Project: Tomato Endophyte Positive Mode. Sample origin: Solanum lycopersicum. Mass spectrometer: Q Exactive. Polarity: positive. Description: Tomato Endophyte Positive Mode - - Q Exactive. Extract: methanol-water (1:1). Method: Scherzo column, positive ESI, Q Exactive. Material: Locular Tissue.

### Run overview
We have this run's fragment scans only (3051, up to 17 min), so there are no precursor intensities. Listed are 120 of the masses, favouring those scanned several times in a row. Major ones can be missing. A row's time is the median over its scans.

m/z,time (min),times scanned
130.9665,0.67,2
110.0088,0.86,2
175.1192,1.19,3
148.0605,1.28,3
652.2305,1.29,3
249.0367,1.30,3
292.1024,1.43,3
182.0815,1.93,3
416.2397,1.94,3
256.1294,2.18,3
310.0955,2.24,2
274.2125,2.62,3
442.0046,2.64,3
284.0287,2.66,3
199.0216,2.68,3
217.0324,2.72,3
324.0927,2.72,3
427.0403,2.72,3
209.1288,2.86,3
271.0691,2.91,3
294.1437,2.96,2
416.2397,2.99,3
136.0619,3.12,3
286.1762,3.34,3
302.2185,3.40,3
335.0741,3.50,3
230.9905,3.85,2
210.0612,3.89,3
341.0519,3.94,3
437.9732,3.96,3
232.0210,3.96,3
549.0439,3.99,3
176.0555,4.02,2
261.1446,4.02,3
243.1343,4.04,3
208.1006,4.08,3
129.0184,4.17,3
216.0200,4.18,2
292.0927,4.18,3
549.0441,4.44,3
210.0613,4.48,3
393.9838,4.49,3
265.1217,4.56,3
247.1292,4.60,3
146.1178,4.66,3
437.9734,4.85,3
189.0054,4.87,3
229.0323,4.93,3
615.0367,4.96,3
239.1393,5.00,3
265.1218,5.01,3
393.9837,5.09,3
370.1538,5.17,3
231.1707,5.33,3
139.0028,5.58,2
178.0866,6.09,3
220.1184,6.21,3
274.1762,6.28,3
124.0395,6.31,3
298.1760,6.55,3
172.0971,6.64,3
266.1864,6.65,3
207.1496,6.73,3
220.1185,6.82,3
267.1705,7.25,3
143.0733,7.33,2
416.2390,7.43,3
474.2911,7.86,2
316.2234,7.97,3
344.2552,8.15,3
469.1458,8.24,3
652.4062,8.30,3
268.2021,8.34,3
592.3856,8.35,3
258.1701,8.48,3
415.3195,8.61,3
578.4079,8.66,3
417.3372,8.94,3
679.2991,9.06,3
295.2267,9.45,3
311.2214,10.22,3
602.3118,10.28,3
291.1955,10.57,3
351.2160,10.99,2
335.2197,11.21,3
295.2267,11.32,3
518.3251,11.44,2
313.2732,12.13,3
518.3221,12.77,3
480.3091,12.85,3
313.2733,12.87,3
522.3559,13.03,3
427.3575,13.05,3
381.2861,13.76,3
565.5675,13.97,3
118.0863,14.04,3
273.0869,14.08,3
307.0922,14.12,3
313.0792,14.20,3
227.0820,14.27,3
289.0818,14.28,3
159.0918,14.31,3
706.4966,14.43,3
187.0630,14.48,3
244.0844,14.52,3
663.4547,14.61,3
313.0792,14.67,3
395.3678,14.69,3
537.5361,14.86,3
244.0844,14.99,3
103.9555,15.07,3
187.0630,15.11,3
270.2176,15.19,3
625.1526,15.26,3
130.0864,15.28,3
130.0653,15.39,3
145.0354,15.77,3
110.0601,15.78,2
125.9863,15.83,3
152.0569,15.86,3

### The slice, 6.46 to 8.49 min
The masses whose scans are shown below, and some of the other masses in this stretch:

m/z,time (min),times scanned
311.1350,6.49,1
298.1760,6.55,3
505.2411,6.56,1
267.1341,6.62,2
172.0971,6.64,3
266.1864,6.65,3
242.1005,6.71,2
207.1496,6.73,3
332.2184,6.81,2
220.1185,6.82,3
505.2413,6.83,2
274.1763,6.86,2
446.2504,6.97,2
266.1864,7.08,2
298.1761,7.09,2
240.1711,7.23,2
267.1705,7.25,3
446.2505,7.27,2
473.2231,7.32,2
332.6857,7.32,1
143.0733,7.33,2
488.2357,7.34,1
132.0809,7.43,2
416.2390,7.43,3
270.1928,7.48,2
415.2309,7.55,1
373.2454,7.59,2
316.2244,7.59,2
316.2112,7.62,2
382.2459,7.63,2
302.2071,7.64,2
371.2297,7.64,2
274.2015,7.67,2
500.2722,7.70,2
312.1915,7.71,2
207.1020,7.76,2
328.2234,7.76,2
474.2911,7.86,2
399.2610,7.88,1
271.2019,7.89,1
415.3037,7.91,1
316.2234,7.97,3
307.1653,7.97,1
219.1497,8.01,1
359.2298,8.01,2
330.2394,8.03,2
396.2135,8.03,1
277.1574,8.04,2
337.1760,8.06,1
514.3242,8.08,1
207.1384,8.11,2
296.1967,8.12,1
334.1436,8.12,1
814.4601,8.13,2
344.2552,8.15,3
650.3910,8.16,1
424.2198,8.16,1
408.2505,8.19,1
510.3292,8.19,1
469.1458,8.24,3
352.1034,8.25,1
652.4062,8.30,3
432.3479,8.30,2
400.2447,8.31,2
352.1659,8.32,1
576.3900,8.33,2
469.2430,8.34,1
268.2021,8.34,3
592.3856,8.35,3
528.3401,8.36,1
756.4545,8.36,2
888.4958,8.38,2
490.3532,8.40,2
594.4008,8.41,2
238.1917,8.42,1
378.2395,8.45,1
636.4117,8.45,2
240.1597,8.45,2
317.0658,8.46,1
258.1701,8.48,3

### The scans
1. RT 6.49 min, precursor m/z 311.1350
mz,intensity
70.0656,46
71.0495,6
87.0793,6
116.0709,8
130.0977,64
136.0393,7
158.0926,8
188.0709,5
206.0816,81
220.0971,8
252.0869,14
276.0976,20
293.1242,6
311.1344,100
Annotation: Likely formula C13H18N4O5 ([M+H]+, ion C13H19N4O5+). Estimated probability 0.75.
Assigned peaks:
311.1344 C13H19N4O5+ (precursor)
293.1242 C13H17N4O4+ (H2O lost)
276.0976 C13H14N3O4+ (H2O + NH3 lost)
252.0869 C12H14NO5+ (CH5N3 lost)
220.0971 C12H14NO3+ (CH5N3O2 lost)
206.0816 C11H12NO3+
188.0709 C11H10NO2+
158.0926 C6H12N3O2+
136.0393 C7H6NO2+
130.0977 C5H12N3O+
116.0709 C5H10NO2+
71.0495 C4H7O+
70.0656 C4H8N+

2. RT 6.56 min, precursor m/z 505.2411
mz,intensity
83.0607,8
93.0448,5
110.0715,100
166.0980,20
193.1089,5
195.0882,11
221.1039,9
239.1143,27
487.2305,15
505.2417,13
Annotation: Likely formula C23H32N6O7 ([M+H]+, ion C23H33N6O7+). Estimated probability 1.00. Likely class: Polypeptides.
Ranked candidates for C23H32N6O7 [M+H]+:
18% CC(O)C(NC(=O)C(N)Cc1cnc[nH]1)C(=O)NC(C(=O)NC(Cc1ccccc1)C(=O)O)C(C)O (in silico)
82% not listed
Assigned peaks:
505.2417 C23H33N6O7+ (precursor)
487.2305 C23H31N6O6+ (H2O lost)
239.1143 C10H15N4O3+
221.1039 C10H13N4O2+
195.0882 C8H11N4O2+
193.1089 C9H13N4O+
166.0980 C8H12N3O+
110.0715 C5H8N3+
93.0448 C5H5N2+
83.0607 C4H7N2+

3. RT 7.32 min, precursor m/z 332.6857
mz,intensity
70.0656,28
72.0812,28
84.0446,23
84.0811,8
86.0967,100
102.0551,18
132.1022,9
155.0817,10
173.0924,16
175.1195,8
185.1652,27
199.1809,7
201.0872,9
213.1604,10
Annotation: Small ions: 132.1022 C6H14NO2+, 102.0551 C4H8NO2+, 86.0967 C5H12N+, 84.0811 C5H10N+, 84.0446 C4H6NO+, 72.0812 C4H10N+, 70.0656 C4H8N+. Often a marker: 86.0967 (leucine or isoleucine immonium), 84.0446 (glutamate or glutamine fragment), 70.0656 (proline immonium); isomers are possible. No formula scored well. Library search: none.

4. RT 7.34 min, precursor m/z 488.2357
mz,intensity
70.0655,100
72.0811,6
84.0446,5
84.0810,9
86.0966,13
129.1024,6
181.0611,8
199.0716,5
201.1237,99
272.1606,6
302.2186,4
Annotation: Tentative composition C20H34N5O9+. The call may need more than this one scan. Estimated probability 0.70.
Ranked candidates for C20H33N5O9 [M+H]+:
15% CC(C)CC(NC(=O)CN)C(=O)N1CC(O)CC1C(=O)NCC(=O)NC(CCC(=O)O)C(=O)O
85% not listed
Assigned peaks:
302.2186 C13H28N5O3+
272.1606 C12H22N3O4+
201.1237 C9H17N2O3+
199.0716 C8H11N2O4+
181.0611 C8H9N2O3+
129.1024 C6H13N2O+
86.0966 C5H12N+
84.0810 C5H10N+
84.0446 C4H6NO+
72.0811 C4H10N+
70.0655 C4H8N+

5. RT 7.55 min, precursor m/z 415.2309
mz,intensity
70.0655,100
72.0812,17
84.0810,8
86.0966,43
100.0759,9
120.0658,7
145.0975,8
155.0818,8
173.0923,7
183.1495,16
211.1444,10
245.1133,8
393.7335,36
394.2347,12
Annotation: Small ions: 173.0923 C7H13N2O3+, 155.0818 C7H11N2O2+, 145.0975 C6H13N2O2+, 120.0658 C4H10NO3+, 100.0759 C5H10NO+, 86.0966 C5H12N+, 84.0810 C5H10N+, 72.0812 C4H10N+, 70.0655 C4H8N+. Often a marker: 86.0966 (leucine or isoleucine immonium), 70.0655 (proline immonium); isomers are possible. No formula scored well. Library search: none.

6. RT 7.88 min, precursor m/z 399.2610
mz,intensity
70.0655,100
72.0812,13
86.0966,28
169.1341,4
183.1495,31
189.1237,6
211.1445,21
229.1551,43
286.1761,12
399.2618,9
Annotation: Likely formula C19H34N4O5 ([M+H]+, ion C19H35N4O5+). Estimated probability 0.94.
Ranked candidates for C19H34N4O5 [M+H]+:
18% CCC(C)C(NC(=O)C1CCCN1C(=O)C(NC(=O)C(C)N)C(C)C)C(=O)O
4% CC(C)CC(NC(=O)C1CCCN1C(=O)C(NC(=O)C(C)N)C(C)C)C(=O)O (in silico)
78% not listed
Assigned peaks:
399.2618 C19H35N4O5+ (precursor)
286.1761 C13H24N3O4+
229.1551 C11H21N2O3+
211.1445 C11H19N2O2+
189.1237 C8H17N2O3+
183.1495 C10H19N2O+
169.1341 C9H17N2O+
86.0966 C5H12N+
72.0812 C4H10N+
70.0655 C4H8N+

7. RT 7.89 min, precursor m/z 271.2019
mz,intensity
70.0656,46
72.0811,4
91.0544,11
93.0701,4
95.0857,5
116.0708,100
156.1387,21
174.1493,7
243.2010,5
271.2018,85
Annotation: Likely formula C14H26N2O3 ([M+H]+, ion C14H27N2O3+). Estimated probability 0.98.
Ranked candidates for C14H26N2O3 [M+H]+:
17% NCCCCCCCCC(=O)N1CCCC1C(=O)O (in silico)
3% C=CCC(NC(=O)CCC(CCN)C(C)C)C(=O)O
80% not listed
Assigned peaks:
271.2018 C14H27N2O3+ (precursor)
174.1493 C9H20NO2+ (C5H7NO lost)
156.1387 C9H18NO+
116.0708 C5H10NO2+
95.0857 C7H11+
93.0701 C7H9+
91.0544 C7H7+
72.0811 C4H10N+
70.0656 C4H8N+

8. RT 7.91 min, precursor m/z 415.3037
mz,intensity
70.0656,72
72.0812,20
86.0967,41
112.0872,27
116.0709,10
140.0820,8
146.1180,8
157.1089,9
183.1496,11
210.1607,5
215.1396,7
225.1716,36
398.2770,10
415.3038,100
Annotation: Likely formula C19H38N6O4 ([M+H]+, ion C19H39N6O4+). Estimated probability 0.96.
Assigned peaks:
415.3038 C19H39N6O4+ (precursor)
398.2770 C19H36N5O4+ (NH3 lost)
225.1716 C11H21N4O+
215.1396 C10H19N2O3+
210.1607 C11H20N3O+
183.1496 C10H19N2O+
157.1089 C6H13N4O+
146.1180 C7H16NO2+
140.0820 C6H10N3O+
116.0709 C5H10NO2+
112.0872 C5H10N3+
86.0967 C5H12N+
72.0812 C4H10N+
70.0656 C4H8N+

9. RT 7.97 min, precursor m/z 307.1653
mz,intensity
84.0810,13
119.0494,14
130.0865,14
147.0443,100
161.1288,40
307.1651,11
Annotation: Likely formula C16H22N2O4 ([M+H]+, ion C16H23N2O4+). Estimated probability 0.99.
Assigned peaks:
307.1651 C16H23N2O4+ (precursor)
161.1288 C7H17N2O2+
147.0443 C9H7O2+
130.0865 C6H12NO2+
119.0494 C8H7O+
84.0810 C5H10N+

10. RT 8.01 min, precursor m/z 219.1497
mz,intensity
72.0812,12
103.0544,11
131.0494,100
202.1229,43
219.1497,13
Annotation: The ion is C13H19N2O+. Estimated probability 1.00.
Assigned peaks:
219.1497 C13H19N2O+ (precursor)
202.1229 C13H16NO+ (NH3 lost)
131.0494 C9H7O+ (C4H12N2 lost)
103.0544 C8H7+
72.0812 C4H10N+

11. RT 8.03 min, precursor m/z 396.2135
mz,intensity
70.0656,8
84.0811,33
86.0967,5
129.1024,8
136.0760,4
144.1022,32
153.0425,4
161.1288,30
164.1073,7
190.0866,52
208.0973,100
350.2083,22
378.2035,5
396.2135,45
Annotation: Likely formula C19H29N3O6 ([M+H]+, ion C19H30N3O6+). Estimated probability 0.99. Likely class: Carboxylic acids and derivatives.
Assigned peaks:
396.2135 C19H30N3O6+ (precursor)
378.2035 C19H28N3O5+ (H2O lost)
350.2083 C18H28N3O4+ (CH2O2 lost)
208.0973 C11H14NO3+
190.0866 C11H12NO2+
164.1073 C10H14NO+
161.1288 C7H17N2O2+
144.1022 C7H14NO2+
136.0760 C8H10NO+
129.1024 C6H13N2O+
86.0967 C5H12N+
84.0811 C5H10N+
70.0656 C4H8N+

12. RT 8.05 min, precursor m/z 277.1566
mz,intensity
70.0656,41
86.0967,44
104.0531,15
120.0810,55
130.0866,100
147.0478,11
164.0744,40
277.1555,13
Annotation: Likely formula C15H20N2O3 ([M+H]+, ion C15H21N2O3+). Estimated probability 0.93.
Ranked candidates for C15H20N2O3 [M+H]+:
14% COC(=O)C1CCCN1C(=O)C(N)Cc1ccccc1 (in silico)
86% not listed
Assigned peaks:
277.1555 C15H21N2O3+ (precursor)
130.0866 C6H12NO2+
120.0810 C8H10N+
86.0967 C5H12N+
70.0656 C4H8N+

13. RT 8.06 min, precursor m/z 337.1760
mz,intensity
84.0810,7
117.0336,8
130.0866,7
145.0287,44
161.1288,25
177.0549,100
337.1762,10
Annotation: Likely formula C17H24N2O5 ([M+H]+, ion C17H25N2O5+). Estimated probability 0.93.
Ranked candidates for C17H24N2O5 [M+H]+:
9% CNC(CCCCNC(=O)C=Cc1ccc(O)c(OC)c1)C(=O)O (in silico)
6% CNCCCCC(NC(=O)C=Cc1ccc(O)c(OC)c1)C(=O)O (in silico)
85% not listed
Assigned peaks:
337.1762 C17H25N2O5+ (precursor)
177.0549 C10H9O3+
161.1288 C7H17N2O2+
145.0287 C9H5O2+
130.0866 C6H12NO2+
117.0336 C8H5O+
84.0810 C5H10N+

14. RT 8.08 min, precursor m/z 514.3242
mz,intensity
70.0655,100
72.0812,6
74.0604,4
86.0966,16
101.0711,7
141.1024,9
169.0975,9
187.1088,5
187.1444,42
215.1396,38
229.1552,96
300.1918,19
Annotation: Likely formula C24H43N5O7 ([M+H]+, ion C24H44N5O7+). Estimated probability 0.96.
Assigned peaks:
300.1918 C14H26N3O4+
229.1552 C11H21N2O3+
215.1396 C10H19N2O3+
187.1444 C9H19N2O2+
187.1088 C8H15N2O3+
169.0975 C8H13N2O2+
141.1024 C7H13N2O+
101.0711 C4H9N2O+
86.0966 C5H12N+
74.0604 C3H8NO+
72.0812 C4H10N+
70.0655 C4H8N+

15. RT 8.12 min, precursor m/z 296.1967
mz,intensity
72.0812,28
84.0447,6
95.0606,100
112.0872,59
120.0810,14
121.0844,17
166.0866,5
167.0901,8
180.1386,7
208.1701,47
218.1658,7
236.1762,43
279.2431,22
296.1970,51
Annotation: The ion is best explained as C15H26N3O3+.
Assigned peaks:
296.1970 C15H26N3O3+ (precursor)
236.1762 C13H22N3O+ (C2H4O2 lost)
218.1658 C13H20N3+ (C2H6O3 lost)
208.1701 C13H22NO+ (C2H4N2O2 lost)
180.1386 C11H18NO+
166.0866 C9H12NO2+
120.0810 C8H10N+
112.0872 C5H10N3+
95.0606 C5H7N2+
84.0447 C4H6NO+
72.0812 C4H10N+

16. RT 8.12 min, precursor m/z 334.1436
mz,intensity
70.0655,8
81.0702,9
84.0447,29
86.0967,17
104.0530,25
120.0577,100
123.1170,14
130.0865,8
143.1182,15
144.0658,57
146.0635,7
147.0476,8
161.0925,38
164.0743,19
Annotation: Likely formula C13H23N3O5S ([M+H]+, ion C13H24N3O5S+). Estimated probability 0.95.
Ranked candidates for C13H23N3O5S [M+H]+:
14% COC(=O)C(CCC(N)=O)NC(=O)C(CCSC)NC(C)=O (in silico)
86% not listed
Assigned peaks:
164.0743 C6H14NO2S+
161.0925 C6H13N2O3+
147.0476 C6H11O2S+
146.0635 C6H12NOS+
144.0658 C6H10NO3+
143.1182 C7H15N2O+
130.0865 C6H12NO2+
123.1170 C9H15+
120.0577 C8H8O+•
104.0530 C4H10NS+
86.0967 C5H12N+
84.0447 C4H6NO+
81.0702 C6H9+
70.0655 C4H8N+

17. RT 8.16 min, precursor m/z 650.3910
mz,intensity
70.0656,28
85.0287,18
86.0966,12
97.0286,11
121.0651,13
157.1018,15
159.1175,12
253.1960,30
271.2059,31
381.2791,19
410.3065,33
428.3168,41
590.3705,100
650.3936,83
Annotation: Likely formula C35H55NO10 ([M+H]+, ion C35H56NO10+). Estimated probability 0.97.
Assigned peaks:
650.3936 C35H56NO10+ (precursor)
590.3705 C33H52NO8+ (C2H4O2 lost)
428.3168 C27H42NO3+
410.3065 C27H40NO2+
381.2791 C26H37O2+
271.2059 C19H27O+
253.1960 C19H25+
159.1175 C12H15+
157.1018 C12H13+
121.0651 C8H9O+
97.0286 C5H5O2+
86.0966 C5H12N+
85.0287 C4H5O2+
70.0656 C4H8N+

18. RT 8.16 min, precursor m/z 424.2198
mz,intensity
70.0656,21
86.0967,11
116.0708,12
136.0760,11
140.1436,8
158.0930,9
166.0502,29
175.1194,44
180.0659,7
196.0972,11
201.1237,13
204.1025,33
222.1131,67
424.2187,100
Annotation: Likely formula C19H29N5O6 ([M+H]+, ion C19H30N5O6+). Estimated probability 0.92. Likely class: Carboxylic acids and derivatives.
Assigned peaks:
424.2187 C19H30N5O6+ (precursor)
222.1131 C12H16NO3+
204.1025 C12H14NO2+
201.1237 C9H17N2O3+
196.0972 C10H14NO3+
180.0659 C9H10NO3+
175.1194 C6H15N4O2+
166.0502 C8H8NO3+
158.0930 C6H12N3O2+
140.1436 C9H18N+
136.0760 C8H10NO+
116.0708 C5H10NO2+
86.0967 C5H12N+
70.0656 C4H8N+

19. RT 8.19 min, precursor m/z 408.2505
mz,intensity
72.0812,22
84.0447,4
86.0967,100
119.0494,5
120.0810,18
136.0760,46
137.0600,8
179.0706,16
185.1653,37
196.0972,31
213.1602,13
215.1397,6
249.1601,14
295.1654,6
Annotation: Likely formula C21H33N3O5 ([M+H]+, ion C21H34N3O5+). Estimated probability 1.00.
Assigned peaks:
295.1654 C15H23N2O4+
249.1601 C14H21N2O2+
215.1397 C10H19N2O3+
213.1602 C11H21N2O2+
196.0972 C10H14NO3+
185.1653 C10H21N2O+
179.0706 C10H11O3+
137.0600 C8H9O2+
136.0760 C8H10NO+
120.0810 C8H10N+
119.0494 C8H7O+
86.0967 C5H12N+
84.0447 C4H6NO+
72.0812 C4H10N+

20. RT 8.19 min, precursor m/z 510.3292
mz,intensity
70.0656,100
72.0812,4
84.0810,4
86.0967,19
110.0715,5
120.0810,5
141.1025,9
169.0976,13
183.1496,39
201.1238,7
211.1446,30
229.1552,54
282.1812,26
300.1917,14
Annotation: Likely formula C25H43N5O6 ([M+H]+, ion C25H44N5O6+). Estimated probability 0.97. Likely class: Polypeptides.
Assigned peaks:
300.1917 C14H26N3O4+
282.1812 C14H24N3O3+
229.1552 C11H21N2O3+
211.1446 C11H19N2O2+
201.1238 C9H17N2O3+
183.1496 C10H19N2O+
169.0976 C8H13N2O2+
141.1025 C7H13N2O+
120.0810 C8H10N+
110.0715 C5H8N3+
86.0967 C5H12N+
84.0810 C5H10N+
72.0812 C4H10N+
70.0656 C4H8N+

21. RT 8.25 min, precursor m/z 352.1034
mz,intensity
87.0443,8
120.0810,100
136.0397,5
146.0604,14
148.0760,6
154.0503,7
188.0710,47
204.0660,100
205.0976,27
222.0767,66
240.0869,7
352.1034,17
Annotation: Level 4: C16H18NO8+.
Assigned peaks:
352.1034 C16H18NO8+ (precursor)
240.0869 C11H14NO5+
222.0767 C11H12NO4+
204.0660 C11H10NO3+
188.0710 C11H10NO2+
154.0503 C7H8NO3+
148.0760 C9H10NO+
146.0604 C9H8NO+
136.0397 C7H6NO2+
120.0810 C8H10N+
87.0443 C4H7O2+

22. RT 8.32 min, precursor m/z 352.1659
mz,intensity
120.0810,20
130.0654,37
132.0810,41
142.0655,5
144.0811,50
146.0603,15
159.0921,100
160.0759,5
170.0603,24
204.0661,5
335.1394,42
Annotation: C20H21N3O3, seen as [M+H]+. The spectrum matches Trp-Phe, NC(Cc1c[nH]c2ccccc12)C(=O)NC(Cc1ccccc1)C(=O)O (MSI level 2).
Assigned peaks:
335.1394 C20H19N2O3+ (NH3 lost)
170.0603 C11H8NO+
160.0759 C10H10NO+
159.0921 C10H11N2+ tryptophan immonium
146.0603 C9H8NO+
144.0811 C10H10N+
142.0655 C10H8N+
132.0810 C9H10N+
130.0654 C9H8N+ indolylmethyl (quinolinium)
120.0810 C8H10N+ phenylalanine immonium

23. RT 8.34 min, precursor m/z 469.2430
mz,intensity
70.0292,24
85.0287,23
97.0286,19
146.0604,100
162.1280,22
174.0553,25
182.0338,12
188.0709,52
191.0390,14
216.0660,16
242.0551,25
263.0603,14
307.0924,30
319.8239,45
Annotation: Small ions: 162.1280 C11H16N+, 97.0286 C5H5O2+, 85.0287 C4H5O2+, 70.0292 C3H4NO+. No formula scored well. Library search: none.

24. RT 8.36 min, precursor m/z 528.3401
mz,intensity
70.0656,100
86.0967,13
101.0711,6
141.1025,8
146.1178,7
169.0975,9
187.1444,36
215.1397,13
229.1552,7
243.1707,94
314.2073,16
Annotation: Likely formula C25H45N5O7 ([M+H]+, ion C25H46N5O7+). Estimated probability 0.96. Likely class: Polypeptides.
Assigned peaks:
314.2073 C15H28N3O4+
243.1707 C12H23N2O3+
229.1552 C11H21N2O3+
215.1397 C10H19N2O3+
187.1444 C9H19N2O2+
169.0975 C8H13N2O2+
146.1178 C7H16NO2+
141.1025 C7H13N2O+
101.0711 C4H9N2O+
86.0967 C5H12N+
70.0656 C4H8N+

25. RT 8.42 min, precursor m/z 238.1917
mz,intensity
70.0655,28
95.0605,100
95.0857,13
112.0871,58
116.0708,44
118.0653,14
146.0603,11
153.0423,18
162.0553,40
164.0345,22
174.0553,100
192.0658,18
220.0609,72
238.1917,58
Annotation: Likely formula C13H23N3O ([M+H]+, ion C13H24N3O+). Much of the strong signal is not assigned to this ion.

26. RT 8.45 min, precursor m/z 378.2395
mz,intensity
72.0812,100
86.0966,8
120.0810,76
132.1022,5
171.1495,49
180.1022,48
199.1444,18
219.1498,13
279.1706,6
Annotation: Likely formula C20H31N3O4 ([M+H]+, ion C20H32N3O4+). Estimated probability 1.00.
Ranked candidates for C20H31N3O4 [M+H]+:
22% COC(=O)C(Cc1ccccc1)NC(=O)C(NC(=O)C(N)C(C)C)C(C)C (in silico)
78% not listed
Assigned peaks:
279.1706 C15H23N2O3+ (C5H9NO lost)
219.1498 C13H19N2O+
199.1444 C10H19N2O2+
180.1022 C10H14NO2+
171.1495 C9H19N2O+
132.1022 C6H14NO2+
120.0810 C8H10N+
86.0966 C5H12N+
72.0812 C4H10N+

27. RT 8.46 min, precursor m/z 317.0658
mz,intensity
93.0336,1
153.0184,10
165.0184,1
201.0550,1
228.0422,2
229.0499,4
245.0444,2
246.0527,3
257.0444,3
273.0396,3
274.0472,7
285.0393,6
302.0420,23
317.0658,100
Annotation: Level 2: Tamarixetin | C16H12O7 | [M+H]+ | COc1ccc(-c2oc3cc(O)cc(O)c3c(=O)c2O)cc1O Could also be Isorhamnetin (COc1cc(-c2oc3cc(O)cc(O)c3c(=O)c2O)ccc1O).
Assigned peaks:
317.0658 C16H13O7+ (precursor)
302.0420 C15H10O7+•
285.0393 C15H9O6+ (CH4O lost)
274.0472 C14H10O6+•
273.0396 C14H9O6+ (C2H4O lost)
257.0444 C14H9O5+ (C2H4O2 lost)
246.0527 C13H10O5+•
245.0444 C13H9O5+ (C3H4O2 lost)
229.0499 C13H9O4+ (C3H4O3 lost)
201.0550 C12H9O3+
165.0184 C8H5O4+
153.0184 C7H5O4+
93.0336 C6H5O+

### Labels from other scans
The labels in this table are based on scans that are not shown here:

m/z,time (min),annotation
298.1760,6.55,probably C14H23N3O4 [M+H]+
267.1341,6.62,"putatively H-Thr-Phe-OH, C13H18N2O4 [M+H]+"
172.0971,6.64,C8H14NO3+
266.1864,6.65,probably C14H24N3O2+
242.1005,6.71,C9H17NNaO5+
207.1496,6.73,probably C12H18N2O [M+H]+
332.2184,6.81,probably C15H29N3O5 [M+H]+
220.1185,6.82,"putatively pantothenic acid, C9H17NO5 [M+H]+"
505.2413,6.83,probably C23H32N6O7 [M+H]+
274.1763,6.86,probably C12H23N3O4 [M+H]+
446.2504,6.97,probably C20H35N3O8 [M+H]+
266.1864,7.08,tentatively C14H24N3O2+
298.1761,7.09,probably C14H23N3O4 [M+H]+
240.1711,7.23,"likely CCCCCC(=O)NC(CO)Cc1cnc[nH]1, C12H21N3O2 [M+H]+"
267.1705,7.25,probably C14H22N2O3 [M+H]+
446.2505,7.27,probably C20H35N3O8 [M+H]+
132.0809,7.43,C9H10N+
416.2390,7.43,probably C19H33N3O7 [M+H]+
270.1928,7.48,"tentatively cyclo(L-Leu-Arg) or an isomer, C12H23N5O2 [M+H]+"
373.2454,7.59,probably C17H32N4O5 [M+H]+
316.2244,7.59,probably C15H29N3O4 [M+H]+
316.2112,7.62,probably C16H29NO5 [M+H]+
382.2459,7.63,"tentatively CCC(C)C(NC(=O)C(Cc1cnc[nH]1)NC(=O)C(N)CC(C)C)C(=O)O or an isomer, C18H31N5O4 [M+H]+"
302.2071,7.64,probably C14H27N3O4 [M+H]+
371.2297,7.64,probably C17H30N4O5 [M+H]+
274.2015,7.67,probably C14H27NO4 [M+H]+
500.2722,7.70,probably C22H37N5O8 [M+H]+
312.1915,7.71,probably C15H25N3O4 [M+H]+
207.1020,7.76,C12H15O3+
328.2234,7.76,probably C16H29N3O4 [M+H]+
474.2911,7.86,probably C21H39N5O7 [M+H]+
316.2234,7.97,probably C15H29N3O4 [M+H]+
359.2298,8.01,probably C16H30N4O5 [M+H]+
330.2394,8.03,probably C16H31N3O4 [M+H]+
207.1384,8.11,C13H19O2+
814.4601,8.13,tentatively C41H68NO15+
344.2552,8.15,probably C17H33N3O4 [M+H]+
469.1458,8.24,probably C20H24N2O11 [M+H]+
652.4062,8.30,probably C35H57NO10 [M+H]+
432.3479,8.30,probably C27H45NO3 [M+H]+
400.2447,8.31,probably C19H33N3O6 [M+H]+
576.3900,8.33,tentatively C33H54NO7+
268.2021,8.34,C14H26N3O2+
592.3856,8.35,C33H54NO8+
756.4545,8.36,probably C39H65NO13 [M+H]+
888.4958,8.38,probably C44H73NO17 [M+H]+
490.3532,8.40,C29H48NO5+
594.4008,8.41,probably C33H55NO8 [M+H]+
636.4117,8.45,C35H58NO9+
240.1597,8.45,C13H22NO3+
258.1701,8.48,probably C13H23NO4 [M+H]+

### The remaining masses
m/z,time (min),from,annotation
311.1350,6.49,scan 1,probably C13H18N4O5 [M+H]+
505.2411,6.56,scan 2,probably C23H32N6O7 [M+H]+
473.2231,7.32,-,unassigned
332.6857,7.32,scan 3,unassigned
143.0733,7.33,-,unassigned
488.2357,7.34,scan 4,tentatively C20H34N5O9+
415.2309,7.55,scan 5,unassigned
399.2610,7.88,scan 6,probably C19H34N4O5 [M+H]+
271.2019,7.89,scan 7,probably C14H26N2O3 [M+H]+
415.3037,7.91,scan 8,probably C19H38N6O4 [M+H]+
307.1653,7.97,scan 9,probably C16H22N2O4 [M+H]+
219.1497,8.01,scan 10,C13H19N2O+
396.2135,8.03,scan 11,probably C19H29N3O6 [M+H]+
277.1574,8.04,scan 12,probably C15H20N2O3 [M+H]+
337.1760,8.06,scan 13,probably C17H24N2O5 [M+H]+
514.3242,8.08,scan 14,probably C24H43N5O7 [M+H]+
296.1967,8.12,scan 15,C15H26N3O3+
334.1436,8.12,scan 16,probably C13H23N3O5S [M+H]+
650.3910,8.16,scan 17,probably C35H55NO10 [M+H]+
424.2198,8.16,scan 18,probably C19H29N5O6 [M+H]+
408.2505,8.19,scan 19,probably C21H33N3O5 [M+H]+
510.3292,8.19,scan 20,probably C25H43N5O6 [M+H]+
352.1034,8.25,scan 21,C16H18NO8+
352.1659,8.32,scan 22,"putatively Trp-Phe, C20H21N3O3 [M+H]+"
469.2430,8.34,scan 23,unassigned
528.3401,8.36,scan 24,probably C25H45N5O7 [M+H]+
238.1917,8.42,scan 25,probably C13H23N3O [M+H]+ (the spectrum may be mixed)
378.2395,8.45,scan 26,probably C20H31N3O4 [M+H]+
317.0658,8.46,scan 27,"putatively Tamarixetin or an isomer, C16H12O7 [M+H]+"